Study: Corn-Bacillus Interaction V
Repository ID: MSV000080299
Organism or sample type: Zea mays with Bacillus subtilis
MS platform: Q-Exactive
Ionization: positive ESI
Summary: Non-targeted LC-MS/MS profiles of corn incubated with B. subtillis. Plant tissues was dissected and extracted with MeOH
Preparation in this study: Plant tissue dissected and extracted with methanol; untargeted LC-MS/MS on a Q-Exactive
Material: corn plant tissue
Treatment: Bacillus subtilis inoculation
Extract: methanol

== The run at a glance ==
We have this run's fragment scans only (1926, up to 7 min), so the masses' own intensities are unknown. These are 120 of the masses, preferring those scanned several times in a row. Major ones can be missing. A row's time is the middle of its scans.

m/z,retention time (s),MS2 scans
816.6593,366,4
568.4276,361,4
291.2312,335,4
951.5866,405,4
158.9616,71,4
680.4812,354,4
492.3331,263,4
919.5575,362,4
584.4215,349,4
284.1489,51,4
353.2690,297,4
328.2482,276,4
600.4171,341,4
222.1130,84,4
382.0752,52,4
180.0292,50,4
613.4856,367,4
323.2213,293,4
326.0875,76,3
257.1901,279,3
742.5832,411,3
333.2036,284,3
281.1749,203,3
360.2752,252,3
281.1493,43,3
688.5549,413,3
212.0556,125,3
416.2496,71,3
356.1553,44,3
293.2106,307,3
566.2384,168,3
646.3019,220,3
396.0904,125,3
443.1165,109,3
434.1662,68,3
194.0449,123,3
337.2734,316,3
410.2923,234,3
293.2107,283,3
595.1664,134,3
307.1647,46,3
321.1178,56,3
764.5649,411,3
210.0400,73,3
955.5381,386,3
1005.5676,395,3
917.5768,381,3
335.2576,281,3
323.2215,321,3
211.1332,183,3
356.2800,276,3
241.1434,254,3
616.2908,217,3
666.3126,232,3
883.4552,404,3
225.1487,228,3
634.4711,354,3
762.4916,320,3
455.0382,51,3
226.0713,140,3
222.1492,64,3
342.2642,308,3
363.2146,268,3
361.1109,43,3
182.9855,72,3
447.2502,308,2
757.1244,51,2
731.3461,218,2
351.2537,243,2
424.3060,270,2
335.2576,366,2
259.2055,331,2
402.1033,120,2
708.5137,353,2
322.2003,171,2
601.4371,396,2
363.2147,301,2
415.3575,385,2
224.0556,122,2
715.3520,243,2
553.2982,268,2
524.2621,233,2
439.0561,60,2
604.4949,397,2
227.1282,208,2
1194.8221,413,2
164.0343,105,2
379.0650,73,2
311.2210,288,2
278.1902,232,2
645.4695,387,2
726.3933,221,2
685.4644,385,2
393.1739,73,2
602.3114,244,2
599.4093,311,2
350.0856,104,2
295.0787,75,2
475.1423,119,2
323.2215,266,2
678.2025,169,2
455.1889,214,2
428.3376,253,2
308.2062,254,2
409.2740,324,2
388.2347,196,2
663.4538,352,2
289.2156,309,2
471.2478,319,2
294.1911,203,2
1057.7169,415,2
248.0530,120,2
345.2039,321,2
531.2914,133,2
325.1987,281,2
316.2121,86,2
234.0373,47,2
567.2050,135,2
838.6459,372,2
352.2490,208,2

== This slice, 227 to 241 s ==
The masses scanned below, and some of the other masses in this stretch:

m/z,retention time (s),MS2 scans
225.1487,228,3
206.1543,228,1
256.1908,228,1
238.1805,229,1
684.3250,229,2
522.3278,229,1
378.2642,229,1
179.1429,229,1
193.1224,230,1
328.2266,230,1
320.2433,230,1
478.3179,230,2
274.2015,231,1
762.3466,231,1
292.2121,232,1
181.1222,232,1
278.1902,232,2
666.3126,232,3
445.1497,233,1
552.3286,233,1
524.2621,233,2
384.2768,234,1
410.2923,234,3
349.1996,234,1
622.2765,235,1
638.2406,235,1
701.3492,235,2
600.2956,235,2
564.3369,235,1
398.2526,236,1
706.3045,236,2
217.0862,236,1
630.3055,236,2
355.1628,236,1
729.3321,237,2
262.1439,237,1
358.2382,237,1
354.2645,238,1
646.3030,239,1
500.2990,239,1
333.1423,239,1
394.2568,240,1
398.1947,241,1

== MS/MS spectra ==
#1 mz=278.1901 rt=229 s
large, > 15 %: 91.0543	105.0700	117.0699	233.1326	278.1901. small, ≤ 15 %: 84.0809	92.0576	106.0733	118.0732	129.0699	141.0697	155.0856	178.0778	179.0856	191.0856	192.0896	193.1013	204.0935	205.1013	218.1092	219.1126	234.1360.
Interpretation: Neutral formula C20H23N ([M+H]+); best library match Amitriptyline, SMILES CN(C)CCC=C1c2ccccc2CCc2ccccc21.
Annotated peaks:
  278.1901 C20H24N+ precursor
  233.1326 C18H17+ (loss of C2H7N)
  218.1092 C17H14+•
  205.1013 C16H13+ (*C=C1c2ccccc2CCc2ccccc21)
  193.1013 C15H13+ (loss of C5H11N)
  191.0856 C15H11+ (loss of C5H13N)
  179.0856 C14H11+ (loss of C6H13N)
  155.0856 C12H11+ (loss of C8H13N)
  141.0697 C11H9+ (loss of C9H15N)
  129.0699 C10H9+ (loss of C10H15N)
  117.0699 C9H9+ (loss of C11H15N)
  105.0700 C8H9+ (loss of C12H15N)
  91.0543 C7H7+ benzyl/tropylium
  84.0809 C5H10N+ (loss of C15H14)

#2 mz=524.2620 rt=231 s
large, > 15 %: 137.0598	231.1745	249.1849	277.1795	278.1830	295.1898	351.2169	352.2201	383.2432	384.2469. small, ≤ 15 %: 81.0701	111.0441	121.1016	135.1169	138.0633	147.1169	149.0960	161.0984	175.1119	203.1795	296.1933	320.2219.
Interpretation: Losses from the precursor: C2H8NO4P to 383.2432. Low-mass fragments fit 147.1169 C11H15+, 135.1169 C10H15+, 81.0701 C6H9+. No confident formula. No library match.

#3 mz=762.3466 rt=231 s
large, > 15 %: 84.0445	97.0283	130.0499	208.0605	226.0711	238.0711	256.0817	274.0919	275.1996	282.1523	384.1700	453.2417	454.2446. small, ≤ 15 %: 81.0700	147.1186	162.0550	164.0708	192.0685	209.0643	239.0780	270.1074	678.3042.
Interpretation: Low-mass fragments fit 130.0499 C5H8NO3+, 84.0445 C4H6NO+, 81.0700 C6H9+. Possible markers: 84.0445 (glutamate or glutamine fragment). No confident formula. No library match.

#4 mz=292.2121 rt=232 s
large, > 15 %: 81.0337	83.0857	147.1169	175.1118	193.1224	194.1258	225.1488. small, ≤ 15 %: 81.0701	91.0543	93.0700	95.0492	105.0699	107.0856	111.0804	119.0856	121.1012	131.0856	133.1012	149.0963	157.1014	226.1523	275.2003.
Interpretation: Best ion formula, uncertain: C14H30NO5+. Another ion of the same compound would help confirm this. (p = 0.89).
Annotated peaks:
  225.1488 C13H21O3+
  193.1224 C12H17O2+
  175.1118 C12H15O+
  157.1014 C12H13+
  149.0963 C10H13O+
  147.1169 C11H15+
  131.0856 C10H11+
  119.0856 C9H11+
  111.0804 C7H11O+
  107.0856 C8H11+
  105.0699 C8H9+
  95.0492 C6H7O+
  93.0700 C7H9+
  91.0543 C7H7+
  83.0857 C6H11+
  81.0701 C6H9+
  81.0337 C5H5O+

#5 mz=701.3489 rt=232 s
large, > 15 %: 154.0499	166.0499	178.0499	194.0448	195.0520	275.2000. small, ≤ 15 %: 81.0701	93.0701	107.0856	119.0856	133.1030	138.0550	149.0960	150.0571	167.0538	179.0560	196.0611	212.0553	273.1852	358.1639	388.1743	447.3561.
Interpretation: Ranked ion formulas (unconfirmed): C40H47F2N4O5+, score 0.54. If right, neutral C40H46F2N4O5, [M+H]+. Under C40H47F2N4O5+: fragments: 358.1639 C20H24NO5+, 275.2000 C18H27O2+, 212.0553 C9H10NO5+, 178.0499 C9H8NO3+, 166.0499 C8H8NO3+, 154.0499 C7H8NO3+, 150.0571 C5H9FNO3+, 149.0960 C10H13O+, 138.0550 C7H8NO2+, 119.0856 C9H11+, 107.0856 C8H11+, 81.0701 C6H9+. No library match.

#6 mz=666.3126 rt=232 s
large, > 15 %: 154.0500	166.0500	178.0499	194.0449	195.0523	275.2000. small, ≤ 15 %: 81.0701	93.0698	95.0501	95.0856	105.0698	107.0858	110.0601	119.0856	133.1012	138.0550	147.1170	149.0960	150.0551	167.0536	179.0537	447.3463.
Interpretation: Low-mass fragments fit 147.1170 C11H15+, 119.0856 C9H11+, 107.0858 C8H11+, 105.0698 C8H9+, 95.0856 C7H11+, 95.0501 C6H7O+, 93.0698 C7H9+, 81.0701 C6H9+. Ranked ion formulas (unconfirmed): C33H48NO13+, score 0.36. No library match.

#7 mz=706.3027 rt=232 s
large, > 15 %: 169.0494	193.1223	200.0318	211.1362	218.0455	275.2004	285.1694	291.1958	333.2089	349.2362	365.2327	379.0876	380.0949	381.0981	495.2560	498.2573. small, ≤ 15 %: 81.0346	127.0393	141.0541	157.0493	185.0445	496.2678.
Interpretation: Ranked ion formulas (unconfirmed): C39H45FNO10+, score 0.88. If right, neutral C39H44FNO10, [M+H]+. Under C39H45FNO10+: assigned ions: 498.2573 C36H33FN+, 380.0949 C21H15FNO5+, 349.2362 C21H33O4+, 169.0494 C8H9O4+, 157.0493 C7H9O4+, 141.0541 C7H9O3+, 81.0346 C2H6FO2+. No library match.

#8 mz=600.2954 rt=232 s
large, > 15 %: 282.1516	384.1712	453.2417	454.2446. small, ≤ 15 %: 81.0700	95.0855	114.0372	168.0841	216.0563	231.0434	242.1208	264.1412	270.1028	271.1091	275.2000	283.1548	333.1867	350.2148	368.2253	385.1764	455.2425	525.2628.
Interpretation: Best ion formula, uncertain: C28H46N3O9S+. Another ion of the same compound would help confirm this. (p = 0.58).
Annotated peaks:
  525.2628 C26H41N2O7S+ (loss of C2H5NO2)
  453.2417 C23H37N2O5S+ (loss of C5H9NO4)
  384.1712 C18H28N2O5S+•
  368.2253 C20H34NO3S+
  350.2148 C20H32NO2S+
  282.1516 C15H24NO2S+
  275.2000 C18H27O2+
  270.1028 C18H12N3+
  264.1412 C15H22NOS+
  242.1208 C12H20NO2S+
  168.0841 C9H14NS+
  114.0372 C5H8NS+
  95.0855 C7H11+
  81.0700 C6H9+

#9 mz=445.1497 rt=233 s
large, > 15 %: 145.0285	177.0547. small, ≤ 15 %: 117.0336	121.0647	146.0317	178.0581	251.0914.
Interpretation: [M+H]+ of C23H24O9; best candidate, uncertain: Diferuloyl glycerol, COc1cc(C=CC(=O)OCC(O)COC(=O)C=Cc2ccc(O)c(OC)c2)ccc1O. (p = 0.61).
Chance of each structure for C23H24O9 [M+H]+:
  Diferuloyl glycerol, COc1cc(C=CC(=O)OCC(O)COC(=O)C=Cc2ccc(O)c(OC)c2)ccc1O: 0.61
  1,2-diferuloyl-glycerol, COc1cc(C=CC(=O)OCC(CO)OC(=O)C=Cc2ccc(O)c(OC)c2)ccc1O: 0.26
  none of these: 0.13
Annotated peaks:
  251.0914 C13H15O5+ (loss of C10H10O4)
  177.0547 C10H9O3+
  145.0285 C9H5O2+
  117.0336 C8H5O+

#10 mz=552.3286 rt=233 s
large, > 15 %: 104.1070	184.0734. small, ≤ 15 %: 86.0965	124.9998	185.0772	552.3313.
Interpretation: Tentatively the lipid LPC 18:2;O2 (C26H50NO9P, [M+H]+). (p = 0.90).
Annotated peaks:
  552.3313 C26H51NO9P+ precursor
  184.0734 C5H15NO4P+
  124.9998 C2H6O4P+
  104.1070 C5H14NO+
  86.0965 C5H12N+

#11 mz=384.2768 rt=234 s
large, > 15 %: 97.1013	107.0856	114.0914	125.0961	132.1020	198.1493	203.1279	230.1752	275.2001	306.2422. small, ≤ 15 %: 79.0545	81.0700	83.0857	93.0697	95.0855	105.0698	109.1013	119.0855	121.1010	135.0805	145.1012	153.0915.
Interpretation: Low-mass fragments fit 145.1012 C11H13+, 119.0855 C9H11+, 109.1013 C8H13+, 107.0856 C8H11+, 105.0698 C8H9+, 97.1013 C7H13+, 95.0855 C7H11+, 93.0697 C7H9+, 83.0857 C6H11+, 81.0700 C6H9+, 79.0545 C6H7+. Ranked ion formulas (unconfirmed): C21H38NO5+, score 0.39. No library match.

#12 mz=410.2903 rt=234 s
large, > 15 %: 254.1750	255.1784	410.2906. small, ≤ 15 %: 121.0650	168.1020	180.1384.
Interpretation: Best ion formula, uncertain: C23H40NO5+. This scan alone may not settle the call. (p = 0.80).
Annotated peaks:
  410.2906 C23H40NO5+ precursor
  254.1750 C14H24NO3+ (loss of C9H16O2)
  180.1384 C11H18NO+
  168.1020 C9H14NO2+

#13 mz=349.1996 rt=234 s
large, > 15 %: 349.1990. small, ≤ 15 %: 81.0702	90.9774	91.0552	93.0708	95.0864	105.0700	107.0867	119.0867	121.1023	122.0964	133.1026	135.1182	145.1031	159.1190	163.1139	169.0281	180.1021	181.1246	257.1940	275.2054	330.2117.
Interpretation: Best ion formula, uncertain: C20H29O5+. This scan alone may not settle the call.

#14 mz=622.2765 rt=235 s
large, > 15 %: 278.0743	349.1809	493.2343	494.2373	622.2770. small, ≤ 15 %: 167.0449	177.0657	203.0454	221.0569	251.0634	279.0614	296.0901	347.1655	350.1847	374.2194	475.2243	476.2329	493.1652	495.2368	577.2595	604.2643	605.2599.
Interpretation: Losses from the precursor: H2O to 604.2643, C5H7NO3 to 493.2343. Ranked ion formulas (unconfirmed): C33H40N3O9+, score 0.14. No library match.

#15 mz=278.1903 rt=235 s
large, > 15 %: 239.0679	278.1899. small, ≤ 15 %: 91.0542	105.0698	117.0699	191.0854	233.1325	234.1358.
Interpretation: Composition C20H24N+; not identified further. Some main peaks are unassigned, so the spectrum may be mixed.

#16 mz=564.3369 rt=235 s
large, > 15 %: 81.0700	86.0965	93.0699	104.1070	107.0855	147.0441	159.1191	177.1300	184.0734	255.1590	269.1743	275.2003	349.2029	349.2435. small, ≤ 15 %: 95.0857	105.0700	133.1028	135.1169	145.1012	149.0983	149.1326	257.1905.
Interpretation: Low-mass fragments fit 149.1326 C11H17+, 145.1012 C11H13+, 135.1169 C10H15+, 107.0855 C8H11+, 105.0700 C8H9+, 104.1070 C5H14NO+, 95.0857 C7H11+, 93.0699 C7H9+, 86.0965 C5H12N+, 81.0700 C6H9+. Possible markers: 104.1070 (choline). Ranked ion formulas (unconfirmed): C31H50NO6S+, score 0.19. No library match.

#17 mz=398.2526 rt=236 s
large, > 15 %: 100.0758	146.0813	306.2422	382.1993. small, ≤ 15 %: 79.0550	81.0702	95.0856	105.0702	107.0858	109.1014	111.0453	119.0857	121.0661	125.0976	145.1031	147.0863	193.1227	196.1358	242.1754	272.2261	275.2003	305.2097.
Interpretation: Low-mass fragments fit 146.0813 C6H12NO3+, 119.0857 C9H11+, 109.1014 C8H13+, 107.0858 C8H11+, 105.0702 C8H9+, 95.0856 C7H11+, 81.0702 C6H9+. No confident formula. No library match.

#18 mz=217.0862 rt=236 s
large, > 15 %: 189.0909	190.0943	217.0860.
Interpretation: Best ion formula, uncertain: C13H13O3+. (p = 0.63).
Annotated peaks:
  217.0860 C13H13O3+ precursor
  189.0909 C12H13O2+ (loss of CO)

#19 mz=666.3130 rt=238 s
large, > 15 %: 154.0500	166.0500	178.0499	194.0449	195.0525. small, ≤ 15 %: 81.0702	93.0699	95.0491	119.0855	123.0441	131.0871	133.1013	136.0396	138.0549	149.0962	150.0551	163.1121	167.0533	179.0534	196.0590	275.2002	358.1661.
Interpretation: Low-mass fragments fit 163.1121 C11H15O+, 119.0855 C9H11+, 93.0699 C7H9+, 81.0702 C6H9+. No confident formula. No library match.

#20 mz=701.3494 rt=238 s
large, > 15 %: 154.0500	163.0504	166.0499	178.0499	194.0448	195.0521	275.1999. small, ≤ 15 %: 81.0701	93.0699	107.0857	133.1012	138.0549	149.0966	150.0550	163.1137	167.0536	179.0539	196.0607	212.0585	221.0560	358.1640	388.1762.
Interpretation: Low-mass fragments fit 149.0966 C10H13O+, 107.0857 C8H11+, 93.0699 C7H9+, 81.0701 C6H9+. No confident formula. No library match.

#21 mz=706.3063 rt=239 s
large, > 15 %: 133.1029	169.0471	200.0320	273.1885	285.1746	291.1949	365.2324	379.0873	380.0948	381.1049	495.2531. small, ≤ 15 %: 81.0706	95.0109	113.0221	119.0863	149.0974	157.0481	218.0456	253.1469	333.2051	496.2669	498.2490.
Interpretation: Low-mass fragments fit 119.0863 C9H11+, 81.0706 C6H9+. No confident formula. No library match.

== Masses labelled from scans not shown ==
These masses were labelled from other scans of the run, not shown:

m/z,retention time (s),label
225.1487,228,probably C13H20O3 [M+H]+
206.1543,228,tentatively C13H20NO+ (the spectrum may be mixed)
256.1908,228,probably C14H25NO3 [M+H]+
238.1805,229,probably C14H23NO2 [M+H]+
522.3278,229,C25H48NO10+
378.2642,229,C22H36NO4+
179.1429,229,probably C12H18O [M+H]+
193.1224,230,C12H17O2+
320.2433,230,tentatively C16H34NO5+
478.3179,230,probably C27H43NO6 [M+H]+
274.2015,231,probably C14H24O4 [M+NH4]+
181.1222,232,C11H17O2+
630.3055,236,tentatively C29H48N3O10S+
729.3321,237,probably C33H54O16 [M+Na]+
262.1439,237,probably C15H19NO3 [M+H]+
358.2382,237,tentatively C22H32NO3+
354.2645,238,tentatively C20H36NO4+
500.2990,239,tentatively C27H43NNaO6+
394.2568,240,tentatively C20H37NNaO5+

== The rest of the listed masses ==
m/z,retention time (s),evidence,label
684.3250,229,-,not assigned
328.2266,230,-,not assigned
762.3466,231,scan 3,not assigned
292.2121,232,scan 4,tentatively C14H30NO5+
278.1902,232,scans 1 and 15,"putatively Amitriptyline, C20H23N [M+H]+"
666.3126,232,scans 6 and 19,not assigned
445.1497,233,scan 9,"tentatively Diferuloyl glycerol, C23H24O9 [M+H]+"
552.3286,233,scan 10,"tentatively LPC 18:2;O2, C26H50NO9P [M+H]+"
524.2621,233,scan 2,not assigned
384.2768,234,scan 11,not assigned
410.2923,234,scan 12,tentatively C23H40NO5+
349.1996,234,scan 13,tentatively C20H29O5+
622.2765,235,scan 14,not assigned
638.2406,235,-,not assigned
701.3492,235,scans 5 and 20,not assigned
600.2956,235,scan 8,tentatively C28H46N3O9S+
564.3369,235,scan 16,not assigned
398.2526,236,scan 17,not assigned
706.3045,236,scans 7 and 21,not assigned
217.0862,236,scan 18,tentatively C13H13O3+
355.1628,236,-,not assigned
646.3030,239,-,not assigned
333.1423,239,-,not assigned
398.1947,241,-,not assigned